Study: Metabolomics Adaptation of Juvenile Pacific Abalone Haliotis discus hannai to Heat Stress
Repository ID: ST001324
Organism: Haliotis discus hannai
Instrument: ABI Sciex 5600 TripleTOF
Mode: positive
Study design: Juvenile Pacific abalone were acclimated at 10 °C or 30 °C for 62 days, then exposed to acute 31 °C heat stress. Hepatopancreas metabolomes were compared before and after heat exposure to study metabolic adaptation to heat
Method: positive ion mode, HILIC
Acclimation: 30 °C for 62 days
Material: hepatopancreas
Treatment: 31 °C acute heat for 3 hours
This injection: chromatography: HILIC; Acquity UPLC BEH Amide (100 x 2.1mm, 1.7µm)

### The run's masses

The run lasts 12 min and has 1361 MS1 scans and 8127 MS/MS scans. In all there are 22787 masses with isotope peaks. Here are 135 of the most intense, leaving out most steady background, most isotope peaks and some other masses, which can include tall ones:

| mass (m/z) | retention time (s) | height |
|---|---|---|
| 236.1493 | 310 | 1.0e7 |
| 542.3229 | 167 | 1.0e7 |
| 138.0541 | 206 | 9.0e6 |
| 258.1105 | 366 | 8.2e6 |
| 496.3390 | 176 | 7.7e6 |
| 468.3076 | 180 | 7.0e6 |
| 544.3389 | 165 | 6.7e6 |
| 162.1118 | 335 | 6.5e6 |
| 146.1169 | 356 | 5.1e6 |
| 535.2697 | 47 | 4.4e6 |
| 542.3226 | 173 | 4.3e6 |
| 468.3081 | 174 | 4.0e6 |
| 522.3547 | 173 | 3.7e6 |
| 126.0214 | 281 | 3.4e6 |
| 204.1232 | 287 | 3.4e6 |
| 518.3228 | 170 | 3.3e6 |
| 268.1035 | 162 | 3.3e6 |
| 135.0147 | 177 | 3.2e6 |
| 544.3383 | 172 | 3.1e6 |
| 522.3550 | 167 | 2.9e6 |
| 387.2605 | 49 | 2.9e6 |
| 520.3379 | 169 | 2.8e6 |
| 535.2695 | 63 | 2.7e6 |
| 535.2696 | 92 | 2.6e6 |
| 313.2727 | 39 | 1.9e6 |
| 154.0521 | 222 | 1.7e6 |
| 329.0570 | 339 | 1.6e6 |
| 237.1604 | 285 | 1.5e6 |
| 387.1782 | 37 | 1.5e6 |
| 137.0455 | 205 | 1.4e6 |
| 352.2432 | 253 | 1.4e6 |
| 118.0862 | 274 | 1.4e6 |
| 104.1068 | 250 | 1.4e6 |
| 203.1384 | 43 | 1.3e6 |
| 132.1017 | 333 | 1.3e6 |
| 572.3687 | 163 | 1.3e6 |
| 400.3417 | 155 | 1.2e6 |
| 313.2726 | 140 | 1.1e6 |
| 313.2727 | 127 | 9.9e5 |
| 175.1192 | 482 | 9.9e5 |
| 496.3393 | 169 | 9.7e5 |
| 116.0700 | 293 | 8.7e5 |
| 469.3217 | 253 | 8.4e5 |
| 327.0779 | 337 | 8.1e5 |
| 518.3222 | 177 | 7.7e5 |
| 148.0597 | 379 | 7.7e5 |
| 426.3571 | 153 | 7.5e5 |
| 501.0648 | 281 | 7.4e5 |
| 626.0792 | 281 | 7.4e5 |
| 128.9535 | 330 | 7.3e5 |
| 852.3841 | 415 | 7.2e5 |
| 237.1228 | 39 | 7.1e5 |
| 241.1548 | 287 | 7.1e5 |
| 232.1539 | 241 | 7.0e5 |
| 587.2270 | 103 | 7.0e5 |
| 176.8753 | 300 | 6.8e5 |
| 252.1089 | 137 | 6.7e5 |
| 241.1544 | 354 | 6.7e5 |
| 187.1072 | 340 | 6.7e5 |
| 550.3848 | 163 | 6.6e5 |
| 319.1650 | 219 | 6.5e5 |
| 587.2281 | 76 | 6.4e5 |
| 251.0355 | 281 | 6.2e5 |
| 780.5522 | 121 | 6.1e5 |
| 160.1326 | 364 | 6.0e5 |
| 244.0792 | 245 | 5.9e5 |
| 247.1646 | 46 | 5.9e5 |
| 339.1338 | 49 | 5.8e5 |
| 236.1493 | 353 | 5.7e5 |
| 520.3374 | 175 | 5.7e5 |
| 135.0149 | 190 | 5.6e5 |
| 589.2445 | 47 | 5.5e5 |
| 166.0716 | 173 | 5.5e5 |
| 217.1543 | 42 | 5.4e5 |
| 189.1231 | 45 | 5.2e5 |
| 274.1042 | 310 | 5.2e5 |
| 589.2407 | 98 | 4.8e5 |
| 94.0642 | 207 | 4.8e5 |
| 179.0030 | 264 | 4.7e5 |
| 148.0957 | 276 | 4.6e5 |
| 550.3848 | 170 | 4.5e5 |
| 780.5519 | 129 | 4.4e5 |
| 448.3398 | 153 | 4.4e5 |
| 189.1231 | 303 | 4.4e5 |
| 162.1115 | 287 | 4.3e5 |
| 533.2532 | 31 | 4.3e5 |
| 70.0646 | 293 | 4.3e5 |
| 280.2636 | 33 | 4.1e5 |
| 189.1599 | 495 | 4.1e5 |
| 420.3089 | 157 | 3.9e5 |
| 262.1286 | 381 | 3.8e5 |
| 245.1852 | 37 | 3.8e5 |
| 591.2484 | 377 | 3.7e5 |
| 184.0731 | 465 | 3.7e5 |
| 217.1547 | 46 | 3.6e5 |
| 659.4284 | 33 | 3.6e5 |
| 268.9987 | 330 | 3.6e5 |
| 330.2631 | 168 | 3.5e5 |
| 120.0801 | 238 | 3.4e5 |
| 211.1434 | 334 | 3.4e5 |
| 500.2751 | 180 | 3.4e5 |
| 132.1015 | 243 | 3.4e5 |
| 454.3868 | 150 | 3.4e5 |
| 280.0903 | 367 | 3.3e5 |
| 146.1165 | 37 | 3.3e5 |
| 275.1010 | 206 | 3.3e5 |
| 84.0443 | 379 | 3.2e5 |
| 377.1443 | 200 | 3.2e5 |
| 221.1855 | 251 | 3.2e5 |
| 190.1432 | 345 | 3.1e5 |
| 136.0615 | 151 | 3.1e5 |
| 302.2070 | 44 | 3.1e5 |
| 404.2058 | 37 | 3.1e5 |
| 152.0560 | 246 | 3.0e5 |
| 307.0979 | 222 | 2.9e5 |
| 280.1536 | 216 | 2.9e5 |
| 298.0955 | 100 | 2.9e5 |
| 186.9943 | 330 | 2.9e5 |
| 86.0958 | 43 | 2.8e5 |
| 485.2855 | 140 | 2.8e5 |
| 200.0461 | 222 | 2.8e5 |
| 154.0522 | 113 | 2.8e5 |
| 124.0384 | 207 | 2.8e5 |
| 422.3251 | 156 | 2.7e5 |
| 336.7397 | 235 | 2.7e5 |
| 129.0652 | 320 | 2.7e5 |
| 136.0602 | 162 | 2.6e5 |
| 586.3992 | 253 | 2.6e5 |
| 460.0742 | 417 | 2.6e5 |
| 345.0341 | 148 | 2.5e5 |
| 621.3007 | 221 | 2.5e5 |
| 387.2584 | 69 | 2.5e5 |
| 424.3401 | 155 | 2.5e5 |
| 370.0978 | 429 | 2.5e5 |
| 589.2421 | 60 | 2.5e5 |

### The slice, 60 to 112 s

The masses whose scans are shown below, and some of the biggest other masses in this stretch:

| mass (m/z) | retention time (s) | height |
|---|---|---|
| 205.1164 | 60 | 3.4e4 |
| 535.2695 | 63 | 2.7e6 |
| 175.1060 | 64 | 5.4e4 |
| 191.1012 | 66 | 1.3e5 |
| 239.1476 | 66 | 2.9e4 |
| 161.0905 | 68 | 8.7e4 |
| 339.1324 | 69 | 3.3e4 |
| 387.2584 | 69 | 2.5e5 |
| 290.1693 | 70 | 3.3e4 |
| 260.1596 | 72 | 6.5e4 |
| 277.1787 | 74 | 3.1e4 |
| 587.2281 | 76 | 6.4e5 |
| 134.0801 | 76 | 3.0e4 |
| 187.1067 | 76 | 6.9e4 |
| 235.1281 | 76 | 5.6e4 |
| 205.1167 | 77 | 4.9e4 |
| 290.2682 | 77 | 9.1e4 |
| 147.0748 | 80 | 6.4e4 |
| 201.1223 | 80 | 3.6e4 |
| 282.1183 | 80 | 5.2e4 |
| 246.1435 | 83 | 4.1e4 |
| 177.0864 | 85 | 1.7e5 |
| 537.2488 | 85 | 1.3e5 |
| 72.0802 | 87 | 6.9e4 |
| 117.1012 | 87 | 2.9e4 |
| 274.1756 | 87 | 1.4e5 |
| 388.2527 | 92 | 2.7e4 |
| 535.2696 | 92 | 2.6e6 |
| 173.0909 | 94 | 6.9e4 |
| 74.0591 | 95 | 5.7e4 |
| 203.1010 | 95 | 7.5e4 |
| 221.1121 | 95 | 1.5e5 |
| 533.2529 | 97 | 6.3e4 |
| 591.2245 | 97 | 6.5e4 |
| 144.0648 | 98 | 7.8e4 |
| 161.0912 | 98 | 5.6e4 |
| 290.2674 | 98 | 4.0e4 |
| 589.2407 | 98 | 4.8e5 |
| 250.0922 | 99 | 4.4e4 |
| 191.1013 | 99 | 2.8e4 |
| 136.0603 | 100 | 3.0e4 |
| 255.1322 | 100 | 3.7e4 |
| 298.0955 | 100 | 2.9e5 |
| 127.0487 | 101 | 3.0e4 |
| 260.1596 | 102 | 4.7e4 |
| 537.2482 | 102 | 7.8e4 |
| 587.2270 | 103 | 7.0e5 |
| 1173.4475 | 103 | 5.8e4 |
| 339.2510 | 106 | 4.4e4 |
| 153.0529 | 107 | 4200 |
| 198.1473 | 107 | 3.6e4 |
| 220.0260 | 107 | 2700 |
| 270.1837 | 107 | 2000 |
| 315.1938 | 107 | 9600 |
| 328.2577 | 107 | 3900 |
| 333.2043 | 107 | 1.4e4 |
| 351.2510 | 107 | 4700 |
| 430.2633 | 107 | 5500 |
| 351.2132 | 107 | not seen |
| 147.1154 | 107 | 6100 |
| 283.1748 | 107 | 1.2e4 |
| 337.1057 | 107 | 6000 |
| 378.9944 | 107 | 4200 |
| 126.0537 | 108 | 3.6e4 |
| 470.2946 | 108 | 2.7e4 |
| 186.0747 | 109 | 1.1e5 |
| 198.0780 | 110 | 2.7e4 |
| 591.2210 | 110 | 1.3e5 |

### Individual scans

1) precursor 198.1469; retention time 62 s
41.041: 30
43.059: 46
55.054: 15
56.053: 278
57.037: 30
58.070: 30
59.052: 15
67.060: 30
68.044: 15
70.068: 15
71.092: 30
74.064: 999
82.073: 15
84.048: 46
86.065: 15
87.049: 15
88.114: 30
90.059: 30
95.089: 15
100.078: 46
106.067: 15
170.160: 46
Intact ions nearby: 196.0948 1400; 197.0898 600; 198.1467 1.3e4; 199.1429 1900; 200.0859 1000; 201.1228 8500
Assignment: Ion formula probably C11H20NO2+. Much of the strong signal is not assigned to this ion.

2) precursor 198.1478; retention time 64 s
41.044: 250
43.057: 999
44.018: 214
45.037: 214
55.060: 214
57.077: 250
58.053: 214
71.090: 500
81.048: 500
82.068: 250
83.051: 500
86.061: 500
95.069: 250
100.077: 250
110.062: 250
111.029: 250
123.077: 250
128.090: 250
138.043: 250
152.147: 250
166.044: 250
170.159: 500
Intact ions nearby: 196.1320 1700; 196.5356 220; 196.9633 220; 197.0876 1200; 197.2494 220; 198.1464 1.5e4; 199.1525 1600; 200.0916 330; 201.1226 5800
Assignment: Ion formula probably C11H20NO2+. Much of the strong signal is not assigned to this ion.

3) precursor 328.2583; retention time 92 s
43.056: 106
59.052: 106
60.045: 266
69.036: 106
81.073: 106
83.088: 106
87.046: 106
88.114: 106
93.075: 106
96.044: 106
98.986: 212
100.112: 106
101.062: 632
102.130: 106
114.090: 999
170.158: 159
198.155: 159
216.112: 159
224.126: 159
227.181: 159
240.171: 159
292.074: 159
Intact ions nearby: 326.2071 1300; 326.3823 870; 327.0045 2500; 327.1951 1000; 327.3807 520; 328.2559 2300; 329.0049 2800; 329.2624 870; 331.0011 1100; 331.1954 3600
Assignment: Low-mass fragments fit 102.130 C6H16N+, 101.062 C5H9O2+, 100.112 C6H14N+, 88.114 C5H14N+, 60.045 C2H6NO+. No formula scored well. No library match.

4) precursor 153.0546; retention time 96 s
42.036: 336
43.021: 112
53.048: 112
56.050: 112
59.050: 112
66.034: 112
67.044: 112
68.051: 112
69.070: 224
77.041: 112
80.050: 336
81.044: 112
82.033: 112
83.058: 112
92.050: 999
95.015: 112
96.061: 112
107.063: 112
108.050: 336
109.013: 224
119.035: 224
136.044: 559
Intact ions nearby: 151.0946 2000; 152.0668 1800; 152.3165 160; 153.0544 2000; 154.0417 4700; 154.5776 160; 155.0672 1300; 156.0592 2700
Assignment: Low-mass fragments fit 80.050 C5H6N+, 69.070 C5H9+, 59.050 C3H7O+. No formula scored well. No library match.

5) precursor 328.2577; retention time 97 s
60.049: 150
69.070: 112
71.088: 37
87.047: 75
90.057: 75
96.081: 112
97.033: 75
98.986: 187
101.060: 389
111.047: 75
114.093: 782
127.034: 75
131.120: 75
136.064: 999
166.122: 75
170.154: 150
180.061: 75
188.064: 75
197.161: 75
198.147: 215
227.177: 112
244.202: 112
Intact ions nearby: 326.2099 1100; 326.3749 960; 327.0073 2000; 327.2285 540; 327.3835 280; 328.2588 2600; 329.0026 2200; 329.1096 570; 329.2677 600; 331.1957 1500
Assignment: Low-mass fragments fit 69.070 C5H9+. Candidate ion formulas, none certain: C17H34N3O3+ 0.23. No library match.

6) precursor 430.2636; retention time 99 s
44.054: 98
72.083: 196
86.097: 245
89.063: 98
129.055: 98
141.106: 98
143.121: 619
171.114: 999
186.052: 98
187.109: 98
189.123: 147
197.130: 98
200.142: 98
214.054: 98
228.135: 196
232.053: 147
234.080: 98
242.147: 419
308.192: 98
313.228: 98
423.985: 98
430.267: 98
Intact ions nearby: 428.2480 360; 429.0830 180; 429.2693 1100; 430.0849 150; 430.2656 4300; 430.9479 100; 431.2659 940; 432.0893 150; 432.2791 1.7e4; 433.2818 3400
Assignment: Ion formula probably C19H36N5O6+. This spectrum alone may not be enough to confirm it. (p = 0.81).
Peak assignments: 72.083 C4H10N+ | 86.097 C5H12N+ | 129.055 C6H9O3+ | 171.114 C8H15N2O2+ | 186.052 C6H8N3O4+ | 187.109 C8H15N2O3+ | 197.130 C10H17N2O2+ | 200.142 C9H18N3O2+ | 228.135 C10H18N3O3+ | 242.147 C6H20N5O5+ loss of C13H16O | 313.228 C15H29N4O3+ loss of C4H7NO3 | 430.267 C19H36N5O6+ (precursor)

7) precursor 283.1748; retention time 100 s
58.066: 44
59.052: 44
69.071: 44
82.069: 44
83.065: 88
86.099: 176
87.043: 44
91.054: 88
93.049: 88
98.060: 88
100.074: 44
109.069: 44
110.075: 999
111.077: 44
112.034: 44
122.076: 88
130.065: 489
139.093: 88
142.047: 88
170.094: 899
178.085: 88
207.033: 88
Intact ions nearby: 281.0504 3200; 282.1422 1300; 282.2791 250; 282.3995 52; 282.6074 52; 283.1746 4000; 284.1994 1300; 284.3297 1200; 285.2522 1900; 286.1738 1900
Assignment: Ion C13H23N4O3+, likely [M+H]+ of C13H22N4O3; structure open. (p = 0.77). Likely class: Carboxylic acids and derivatives.
Peak assignments: 58.066 C3H8N+ | 69.071 C5H9+ | 86.099 C5H12N+ loss of C8H11N3O3 | 91.054 C7H7+ loss of C6H16N4O3 | 98.060 C5H8NO+ loss of C8H15N3O2 | 130.065 C9H8N+ | 170.094 C7H12N3O2+ loss of C6H11NO
Structure candidates for C13H22N4O3 [M+H]+, most likely first: CCC(C)C(N)C(=O)NC(Cc1cnc[nH]1)C(=O)OC, p=0.07 | COC(=O)C(Cc1cnc[nH]1)NC(=O)C(N)CC(C)C (in silico), p=0.05 | not listed, p=0.88

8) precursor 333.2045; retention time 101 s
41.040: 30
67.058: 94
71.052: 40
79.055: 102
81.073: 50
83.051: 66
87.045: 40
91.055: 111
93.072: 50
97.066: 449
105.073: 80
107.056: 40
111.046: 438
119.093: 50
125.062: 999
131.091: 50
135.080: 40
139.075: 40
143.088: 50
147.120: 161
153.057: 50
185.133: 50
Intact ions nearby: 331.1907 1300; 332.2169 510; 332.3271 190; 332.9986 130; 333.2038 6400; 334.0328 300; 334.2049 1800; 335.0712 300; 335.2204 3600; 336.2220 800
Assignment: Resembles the [M+H]+ spectrum of hydroxyprogesterone (CC(=O)C1(O)CCC2C3CCC4=CC(=O)CCC4(C)C3CCC21C, m/z 331.2268); the precursor differs by +O -CH2. So [M+H]+ of C20H28O4. Treat the relationship as a lead only.
Peak assignments: 79.055 C6H7+ | 83.051 C5H7O+ | 91.055 C7H7+ | 93.072 C7H9+ | 97.066 C6H9O+ | 111.046 C6H7O2+ | 125.062 C7H9O2+ | 135.080 C9H11O+ loss of C11H18O3 | 139.075 C8H11O2+ loss of C12H18O2 | 143.088 C11H11+ loss of C9H18O4 | 147.120 C11H15+ loss of C9H14O4 | 185.133 C14H17+ loss of C6H12O4

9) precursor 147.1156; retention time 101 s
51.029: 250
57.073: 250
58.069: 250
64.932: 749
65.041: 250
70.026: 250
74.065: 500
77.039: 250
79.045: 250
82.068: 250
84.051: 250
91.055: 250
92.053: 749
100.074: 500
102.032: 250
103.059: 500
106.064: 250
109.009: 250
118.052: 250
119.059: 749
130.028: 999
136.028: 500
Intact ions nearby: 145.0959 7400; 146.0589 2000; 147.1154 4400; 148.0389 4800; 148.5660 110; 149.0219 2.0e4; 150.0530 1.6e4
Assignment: Precursor loses C4H8 to 91.055. Low-mass fragments fit 91.055 C7H7+. No formula scored well. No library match.

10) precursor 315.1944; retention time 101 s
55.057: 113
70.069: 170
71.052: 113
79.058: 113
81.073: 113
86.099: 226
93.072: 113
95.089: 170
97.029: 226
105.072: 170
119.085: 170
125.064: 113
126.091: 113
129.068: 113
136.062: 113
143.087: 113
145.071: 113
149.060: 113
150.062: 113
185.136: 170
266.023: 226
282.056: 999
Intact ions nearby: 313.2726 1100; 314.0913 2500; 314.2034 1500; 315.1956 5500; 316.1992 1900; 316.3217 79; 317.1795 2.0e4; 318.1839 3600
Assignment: Ion formula probably C20H27O3+. Much of the strong signal is not assigned to this ion.

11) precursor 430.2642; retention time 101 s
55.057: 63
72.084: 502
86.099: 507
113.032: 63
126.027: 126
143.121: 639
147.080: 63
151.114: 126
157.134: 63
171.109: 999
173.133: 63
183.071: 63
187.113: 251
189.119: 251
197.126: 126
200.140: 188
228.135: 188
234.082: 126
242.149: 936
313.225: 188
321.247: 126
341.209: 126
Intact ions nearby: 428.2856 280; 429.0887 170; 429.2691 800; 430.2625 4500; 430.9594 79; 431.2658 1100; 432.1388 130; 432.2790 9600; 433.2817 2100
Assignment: Ion formula probably C19H36N5O6+. This spectrum alone may not be enough to confirm it. (p = 0.80).
Peak assignments: 86.099 C5H12N+ | 151.114 C10H15O+ | 157.134 C8H17N2O+ | 173.133 C13H17+ | 187.113 C13H15O+ | 197.126 C5H17N4O4+ | 200.140 C9H18N3O2+ | 228.135 C10H18N3O3+ | 242.149 C6H20N5O5+ loss of C13H16O | 313.225 C15H29N4O3+ loss of C4H7NO3 | 341.209 C17H29N2O5+ loss of C2H7N3O

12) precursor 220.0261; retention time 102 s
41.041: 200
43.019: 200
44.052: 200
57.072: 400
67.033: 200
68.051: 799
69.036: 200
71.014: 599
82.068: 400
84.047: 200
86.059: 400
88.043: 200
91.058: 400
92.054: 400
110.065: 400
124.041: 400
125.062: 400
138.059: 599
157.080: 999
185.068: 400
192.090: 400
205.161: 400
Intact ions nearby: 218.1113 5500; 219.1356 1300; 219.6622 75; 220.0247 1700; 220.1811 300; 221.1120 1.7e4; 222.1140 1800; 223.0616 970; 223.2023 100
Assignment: Low-mass fragments fit 86.059 C4H8NO+, 71.014 C3H3O2+. No formula scored well. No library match.

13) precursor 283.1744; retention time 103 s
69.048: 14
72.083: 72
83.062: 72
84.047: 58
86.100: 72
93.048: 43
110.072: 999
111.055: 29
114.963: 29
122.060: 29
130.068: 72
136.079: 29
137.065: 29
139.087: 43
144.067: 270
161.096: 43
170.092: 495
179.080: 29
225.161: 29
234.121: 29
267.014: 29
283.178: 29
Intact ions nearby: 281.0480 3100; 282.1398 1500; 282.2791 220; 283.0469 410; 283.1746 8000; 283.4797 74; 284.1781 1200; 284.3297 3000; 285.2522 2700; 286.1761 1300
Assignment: Ion C13H23N4O3+, likely [M+H]+ of C13H22N4O3; structure open. (p = 0.94). Likely class: Carboxylic acids and derivatives.
Peak assignments: 72.083 C4H10N+ | 83.062 C4H7N2+ | 110.072 C5H8N3+ loss of C8H15NO3 | 139.087 C7H11N2O+ loss of C6H12N2O2 | 144.067 C6H10NO3+ loss of C7H13N3 | 283.178 C13H23N4O3+ (precursor)
Structure candidates for C13H22N4O3 [M+H]+, most likely first: COC(=O)C(Cc1cnc[nH]1)NC(=O)C(N)CC(C)C (in silico), p=0.19 | not listed, p=0.81

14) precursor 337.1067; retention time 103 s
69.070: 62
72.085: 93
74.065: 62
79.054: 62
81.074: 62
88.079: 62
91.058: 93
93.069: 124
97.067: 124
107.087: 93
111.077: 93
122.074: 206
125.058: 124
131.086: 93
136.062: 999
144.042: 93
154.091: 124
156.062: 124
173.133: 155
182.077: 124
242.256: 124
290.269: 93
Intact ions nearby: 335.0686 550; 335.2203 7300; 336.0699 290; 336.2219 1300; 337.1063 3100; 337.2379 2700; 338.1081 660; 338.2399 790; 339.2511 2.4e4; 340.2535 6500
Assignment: Ion formula probably C13H17N6O3S+. This scan alone may not settle the call. (p = 0.73).
Peak assignments: 69.070 C5H9+ | 79.054 C6H7+ | 91.058 C4H11S+ | 93.069 C7H9+ | 107.087 C8H11+ | 136.062 C5H6N5+ | 144.042 C4H6N3O3+ loss of C9H11N3S | 182.077 C8H12N3S+ loss of C5H5N3O3
Structure candidates for C13H16N6O3S [M+H]+, most likely first: Nc1ncnc2c1ncn2C1OC(C(=S)NC2CC2)C(O)C1O, p=0.24 | not listed, p=0.76

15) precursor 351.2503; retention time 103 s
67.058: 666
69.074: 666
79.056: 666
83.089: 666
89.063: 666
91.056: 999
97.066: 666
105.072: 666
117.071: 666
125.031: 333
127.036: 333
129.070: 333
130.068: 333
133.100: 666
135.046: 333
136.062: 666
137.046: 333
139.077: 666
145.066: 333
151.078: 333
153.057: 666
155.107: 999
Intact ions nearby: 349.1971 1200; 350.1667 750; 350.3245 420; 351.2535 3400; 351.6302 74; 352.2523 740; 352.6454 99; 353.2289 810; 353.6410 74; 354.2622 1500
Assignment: Ion formula probably C21H35O4+. Much of the strong signal is not assigned to this ion.

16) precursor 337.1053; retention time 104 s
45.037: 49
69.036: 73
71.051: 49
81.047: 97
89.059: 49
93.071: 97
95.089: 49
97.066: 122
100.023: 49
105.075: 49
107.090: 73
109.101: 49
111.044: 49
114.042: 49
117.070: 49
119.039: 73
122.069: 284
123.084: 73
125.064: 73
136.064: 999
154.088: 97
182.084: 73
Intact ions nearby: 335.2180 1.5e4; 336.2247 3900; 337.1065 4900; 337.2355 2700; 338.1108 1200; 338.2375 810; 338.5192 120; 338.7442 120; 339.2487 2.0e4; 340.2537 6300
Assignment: Ion C13H17N6O3S+, likely [M+H]+ of C13H16N6O3S; structure open. (p = 0.75).
Peak assignments: 71.051 C4H7O+ | 81.047 C4H5N2+ | 93.071 C7H9+ | 97.066 C6H9O+ | 100.023 C4H6NS+ | 105.075 C5H13S+ | 109.101 C8H13+ | 111.044 C6H7O2+ | 117.070 C9H9+ | 136.064 C5H6N5+ | 154.088 C8H12NO2+ loss of C5H5N5OS
Structure candidates for C13H16N6O3S [M+H]+, most likely first: Nc1ncnc2c1ncn2C1OC(C(=S)NC2CC2)C(O)C1O, p=0.38 | not listed, p=0.62

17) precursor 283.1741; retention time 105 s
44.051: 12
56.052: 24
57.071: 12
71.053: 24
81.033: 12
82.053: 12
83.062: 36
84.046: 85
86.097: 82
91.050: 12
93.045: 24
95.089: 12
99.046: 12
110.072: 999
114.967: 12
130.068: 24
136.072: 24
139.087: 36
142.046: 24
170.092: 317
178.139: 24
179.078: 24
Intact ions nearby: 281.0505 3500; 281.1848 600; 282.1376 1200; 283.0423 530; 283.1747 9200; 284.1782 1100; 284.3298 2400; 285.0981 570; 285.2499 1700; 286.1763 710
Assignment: Ion C13H23N4O3+, likely [M+H]+ of C13H22N4O3; structure open. (p = 0.95). Likely class: Carboxylic acids and derivatives.
Peak assignments: 84.046 C4H6NO+ loss of C9H17N3O2 | 86.097 C5H12N+ loss of C8H11N3O3 | 110.072 C5H8N3+ loss of C8H15NO3
Structure candidates for C13H22N4O3 [M+H]+, most likely first: COC(=O)C(Cc1cnc[nH]1)NC(=O)C(N)CC(C)C (in silico), p=0.19 | not listed, p=0.81

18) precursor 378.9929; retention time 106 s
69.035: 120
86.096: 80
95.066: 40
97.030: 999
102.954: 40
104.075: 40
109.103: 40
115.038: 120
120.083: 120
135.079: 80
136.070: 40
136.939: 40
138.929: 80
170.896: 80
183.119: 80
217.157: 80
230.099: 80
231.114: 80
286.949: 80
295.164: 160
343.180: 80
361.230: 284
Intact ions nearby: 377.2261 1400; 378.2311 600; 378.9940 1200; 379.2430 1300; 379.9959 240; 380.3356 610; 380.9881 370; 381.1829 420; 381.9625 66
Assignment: Low-mass fragments fit 120.083 C8H10N+, 86.096 C5H12N+, 69.035 C4H5O+. No formula scored well. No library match. The spectrum may be mixed.

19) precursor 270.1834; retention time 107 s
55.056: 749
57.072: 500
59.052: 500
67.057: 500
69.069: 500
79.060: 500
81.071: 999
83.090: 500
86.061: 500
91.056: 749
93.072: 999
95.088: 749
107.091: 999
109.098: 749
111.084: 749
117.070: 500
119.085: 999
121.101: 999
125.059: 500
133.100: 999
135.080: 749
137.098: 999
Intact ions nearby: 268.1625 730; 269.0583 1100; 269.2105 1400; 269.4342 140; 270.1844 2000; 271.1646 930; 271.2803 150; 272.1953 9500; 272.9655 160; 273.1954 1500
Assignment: Low-mass fragments fit 137.098 C9H13O+, 93.072 C7H9+, 86.061 C4H8NO+, 81.071 C6H9+, 69.069 C5H9+, 55.056 C4H7+. No formula scored well. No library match.

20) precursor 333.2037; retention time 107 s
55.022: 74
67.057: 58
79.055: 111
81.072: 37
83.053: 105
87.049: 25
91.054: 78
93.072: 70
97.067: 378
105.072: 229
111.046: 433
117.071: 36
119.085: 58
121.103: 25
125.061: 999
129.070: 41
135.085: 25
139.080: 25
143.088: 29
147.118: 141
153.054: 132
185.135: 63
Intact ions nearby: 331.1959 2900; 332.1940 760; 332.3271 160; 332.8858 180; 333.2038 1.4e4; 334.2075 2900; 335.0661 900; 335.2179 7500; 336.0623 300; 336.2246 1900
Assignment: Ion C20H29O4+, likely [M+H]+ of C20H28O4; structure open. (p = 0.76).
Peak assignments: 79.055 C6H7+ | 91.054 C7H7+ | 93.072 C7H9+ | 105.072 C8H9+ | 111.046 C6H7O2+ | 119.085 C9H11+ | 125.061 C7H9O2+ | 129.070 C10H9+ | 147.118 C11H15+ loss of C9H14O4 | 185.135 C14H17+ loss of C6H12O4

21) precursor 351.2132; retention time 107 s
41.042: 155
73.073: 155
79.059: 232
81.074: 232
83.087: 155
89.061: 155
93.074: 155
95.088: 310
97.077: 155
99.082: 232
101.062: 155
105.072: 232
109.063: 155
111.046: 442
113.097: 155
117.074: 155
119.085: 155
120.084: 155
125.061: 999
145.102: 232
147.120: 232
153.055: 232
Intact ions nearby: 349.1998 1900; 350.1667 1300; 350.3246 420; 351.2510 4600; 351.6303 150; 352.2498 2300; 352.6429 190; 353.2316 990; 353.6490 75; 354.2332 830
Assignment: Ion formula probably C20H31O5+. Another ion of the same compound would help confirm this. (p = 0.60).
Peak assignments: 83.087 C6H11+ | 99.082 C6H11O+ | 101.062 C5H9O2+ | 105.072 C8H9+ | 111.046 C6H7O2+ | 113.097 C7H13O+ | 119.085 C9H11+ | 125.061 C7H9O2+ | 145.102 C11H13+ | 147.120 C11H15+ | 153.055 C8H9O3+ loss of C12H22O2

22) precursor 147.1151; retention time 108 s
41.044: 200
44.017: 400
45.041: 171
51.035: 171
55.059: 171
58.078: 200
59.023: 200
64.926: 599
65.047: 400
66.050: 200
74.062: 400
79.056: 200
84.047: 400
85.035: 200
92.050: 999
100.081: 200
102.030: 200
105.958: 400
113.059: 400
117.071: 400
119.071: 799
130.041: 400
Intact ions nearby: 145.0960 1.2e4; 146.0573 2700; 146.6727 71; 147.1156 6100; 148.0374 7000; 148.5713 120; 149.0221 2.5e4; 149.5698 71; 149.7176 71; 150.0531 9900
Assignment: No formula scored well. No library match.

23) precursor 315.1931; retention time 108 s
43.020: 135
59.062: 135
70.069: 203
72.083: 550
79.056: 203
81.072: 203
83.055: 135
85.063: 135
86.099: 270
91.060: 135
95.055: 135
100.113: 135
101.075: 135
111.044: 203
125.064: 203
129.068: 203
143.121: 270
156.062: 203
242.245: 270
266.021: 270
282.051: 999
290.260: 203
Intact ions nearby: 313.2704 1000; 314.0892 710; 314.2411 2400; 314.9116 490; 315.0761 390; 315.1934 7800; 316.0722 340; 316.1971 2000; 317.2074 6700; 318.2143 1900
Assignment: Composition C20H27O3+; not identified further. Another ion of the same compound would help confirm this. Much of the strong signal is not assigned to this ion.

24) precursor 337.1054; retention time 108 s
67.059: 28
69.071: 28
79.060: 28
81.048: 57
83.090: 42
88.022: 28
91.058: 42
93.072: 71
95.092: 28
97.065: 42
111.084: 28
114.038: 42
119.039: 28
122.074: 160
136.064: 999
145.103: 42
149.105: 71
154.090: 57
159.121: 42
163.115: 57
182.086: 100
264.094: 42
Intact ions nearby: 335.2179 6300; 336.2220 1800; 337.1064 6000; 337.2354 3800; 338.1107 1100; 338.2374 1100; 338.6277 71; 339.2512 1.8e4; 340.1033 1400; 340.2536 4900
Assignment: Ion formula probably C13H17N6O3S+. This scan alone may not settle the call. (p = 0.73).
Peak assignments: 91.058 C4H11S+ | 93.072 C7H9+ | 97.065 C6H9O+ | 114.038 C5H8NS+ | 136.064 C5H6N5+ | 264.094 C11H14N5OS+ loss of C2H3NO2
Structure candidates for C13H16N6O3S [M+H]+, most likely first: Nc1ncnc2c1ncn2C1OC(C(=S)NC2CC2)C(O)C1O, p=0.24 | not listed, p=0.76

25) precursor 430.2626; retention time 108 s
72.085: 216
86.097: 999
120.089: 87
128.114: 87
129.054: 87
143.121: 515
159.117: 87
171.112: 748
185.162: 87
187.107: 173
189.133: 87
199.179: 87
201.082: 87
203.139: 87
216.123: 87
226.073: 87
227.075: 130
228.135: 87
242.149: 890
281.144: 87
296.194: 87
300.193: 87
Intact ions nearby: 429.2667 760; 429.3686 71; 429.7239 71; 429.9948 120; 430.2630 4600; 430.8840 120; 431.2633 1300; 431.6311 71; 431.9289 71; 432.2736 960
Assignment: Ion formula probably C19H36N5O6+. This spectrum alone may not be enough to confirm it. (p = 0.73).
Peak assignments: 86.097 C5H12N+ | 159.117 C12H15+ | 228.135 C10H18N3O3+ | 242.149 C6H20N5O5+ loss of C13H16O | 296.194 C10H26N5O5+ loss of C9H10O

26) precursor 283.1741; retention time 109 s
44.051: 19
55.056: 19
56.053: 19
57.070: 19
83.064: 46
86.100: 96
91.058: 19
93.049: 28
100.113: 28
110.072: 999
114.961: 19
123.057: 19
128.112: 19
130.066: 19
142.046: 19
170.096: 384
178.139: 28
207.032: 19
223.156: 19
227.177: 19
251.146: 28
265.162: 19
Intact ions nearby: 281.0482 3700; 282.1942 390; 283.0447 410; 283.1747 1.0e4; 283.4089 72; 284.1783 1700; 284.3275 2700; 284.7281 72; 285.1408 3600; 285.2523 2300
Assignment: Ion C13H23N4O3+, likely [M+H]+ of C13H22N4O3; structure open. (p = 0.98). Likely class: Carboxylic acids and derivatives.
Peak assignments: 110.072 C5H8N3+ loss of C8H15NO3
Structure candidates for C13H22N4O3 [M+H]+, most likely first: COC(=O)C(Cc1cnc[nH]1)NC(=O)C(N)CC(C)C (in silico), p=0.19 | not listed, p=0.81

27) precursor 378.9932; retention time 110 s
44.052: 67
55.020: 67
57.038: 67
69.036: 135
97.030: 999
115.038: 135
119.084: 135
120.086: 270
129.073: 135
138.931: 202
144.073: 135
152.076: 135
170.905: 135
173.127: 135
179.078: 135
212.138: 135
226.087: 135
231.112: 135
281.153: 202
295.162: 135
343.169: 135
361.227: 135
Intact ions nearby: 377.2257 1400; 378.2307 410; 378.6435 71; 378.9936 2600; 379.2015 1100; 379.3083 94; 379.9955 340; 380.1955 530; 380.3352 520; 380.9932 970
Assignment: Low-mass fragments fit 55.020 C3H3O+. No formula scored well. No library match.

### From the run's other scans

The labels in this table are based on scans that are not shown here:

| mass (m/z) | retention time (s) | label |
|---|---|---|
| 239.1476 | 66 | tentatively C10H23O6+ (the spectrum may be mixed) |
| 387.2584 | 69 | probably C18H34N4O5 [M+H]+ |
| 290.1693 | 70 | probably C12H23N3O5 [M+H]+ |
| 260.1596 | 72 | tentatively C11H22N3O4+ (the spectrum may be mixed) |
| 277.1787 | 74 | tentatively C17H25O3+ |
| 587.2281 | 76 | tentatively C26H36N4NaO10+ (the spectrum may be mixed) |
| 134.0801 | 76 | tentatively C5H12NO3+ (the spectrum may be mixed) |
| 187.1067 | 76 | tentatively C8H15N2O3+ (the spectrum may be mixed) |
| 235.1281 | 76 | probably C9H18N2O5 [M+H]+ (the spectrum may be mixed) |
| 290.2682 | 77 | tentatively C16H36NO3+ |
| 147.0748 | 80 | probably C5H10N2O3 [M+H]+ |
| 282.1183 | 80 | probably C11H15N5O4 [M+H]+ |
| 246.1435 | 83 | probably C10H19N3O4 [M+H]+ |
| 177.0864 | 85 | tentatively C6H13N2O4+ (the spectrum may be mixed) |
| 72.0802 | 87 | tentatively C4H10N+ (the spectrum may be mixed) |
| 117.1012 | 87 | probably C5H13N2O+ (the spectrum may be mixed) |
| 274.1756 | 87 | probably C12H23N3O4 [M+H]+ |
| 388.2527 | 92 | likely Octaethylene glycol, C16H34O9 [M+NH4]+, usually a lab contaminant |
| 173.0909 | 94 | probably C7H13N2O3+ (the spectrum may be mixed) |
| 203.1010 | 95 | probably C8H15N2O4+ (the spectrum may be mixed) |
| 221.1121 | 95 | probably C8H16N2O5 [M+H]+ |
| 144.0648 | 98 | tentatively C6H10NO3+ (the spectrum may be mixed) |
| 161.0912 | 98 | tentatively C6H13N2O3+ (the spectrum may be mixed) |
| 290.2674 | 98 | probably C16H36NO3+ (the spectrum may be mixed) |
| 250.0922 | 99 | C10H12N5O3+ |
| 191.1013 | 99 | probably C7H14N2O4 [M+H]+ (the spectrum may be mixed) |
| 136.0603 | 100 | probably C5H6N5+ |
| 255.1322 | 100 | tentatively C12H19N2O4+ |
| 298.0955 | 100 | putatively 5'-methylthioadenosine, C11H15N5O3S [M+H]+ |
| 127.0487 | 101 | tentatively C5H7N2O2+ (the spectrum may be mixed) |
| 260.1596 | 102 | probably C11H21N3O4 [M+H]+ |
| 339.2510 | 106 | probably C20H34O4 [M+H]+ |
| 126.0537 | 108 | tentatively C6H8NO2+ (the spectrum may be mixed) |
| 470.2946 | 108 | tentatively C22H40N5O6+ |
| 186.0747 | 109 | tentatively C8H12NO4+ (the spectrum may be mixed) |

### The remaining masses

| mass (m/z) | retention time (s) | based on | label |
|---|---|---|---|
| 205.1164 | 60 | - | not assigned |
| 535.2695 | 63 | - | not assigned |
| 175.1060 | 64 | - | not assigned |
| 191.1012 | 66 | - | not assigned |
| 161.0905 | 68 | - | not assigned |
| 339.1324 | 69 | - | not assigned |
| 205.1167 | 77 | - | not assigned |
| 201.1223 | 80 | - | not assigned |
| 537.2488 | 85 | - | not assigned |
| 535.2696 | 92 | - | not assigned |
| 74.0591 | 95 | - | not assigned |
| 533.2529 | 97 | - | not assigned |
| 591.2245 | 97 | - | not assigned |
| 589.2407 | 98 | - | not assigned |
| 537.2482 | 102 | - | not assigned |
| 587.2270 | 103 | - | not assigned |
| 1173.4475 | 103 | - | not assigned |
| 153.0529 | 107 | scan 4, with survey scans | probably an isotope peak of 150.0532 |
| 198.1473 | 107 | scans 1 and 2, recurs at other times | tentatively C11H20NO2+ (the spectrum may be mixed) (perhaps background, or a peak's tail) |
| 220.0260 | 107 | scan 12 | not assigned |
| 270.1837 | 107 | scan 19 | not assigned |
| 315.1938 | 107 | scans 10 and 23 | tentatively C20H27O3+ (the spectrum may be mixed) |
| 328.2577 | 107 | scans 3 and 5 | not assigned |
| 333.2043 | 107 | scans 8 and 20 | probably C20H28O4 [M+H]+ |
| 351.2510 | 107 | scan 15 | tentatively C21H35O4+ (the spectrum may be mixed) |
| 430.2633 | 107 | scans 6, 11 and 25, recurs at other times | tentatively C19H36N5O6+ (perhaps background, or a peak's tail) |
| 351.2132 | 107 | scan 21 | tentatively C20H31O5+ (not in the survey scan, so doubtful) |
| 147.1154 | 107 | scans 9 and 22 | not assigned |
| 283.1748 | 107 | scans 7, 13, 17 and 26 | probably C13H22N4O3 [M+H]+ |
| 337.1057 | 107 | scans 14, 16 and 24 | probably C13H16N6O3S [M+H]+ |
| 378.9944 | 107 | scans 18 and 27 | not assigned |
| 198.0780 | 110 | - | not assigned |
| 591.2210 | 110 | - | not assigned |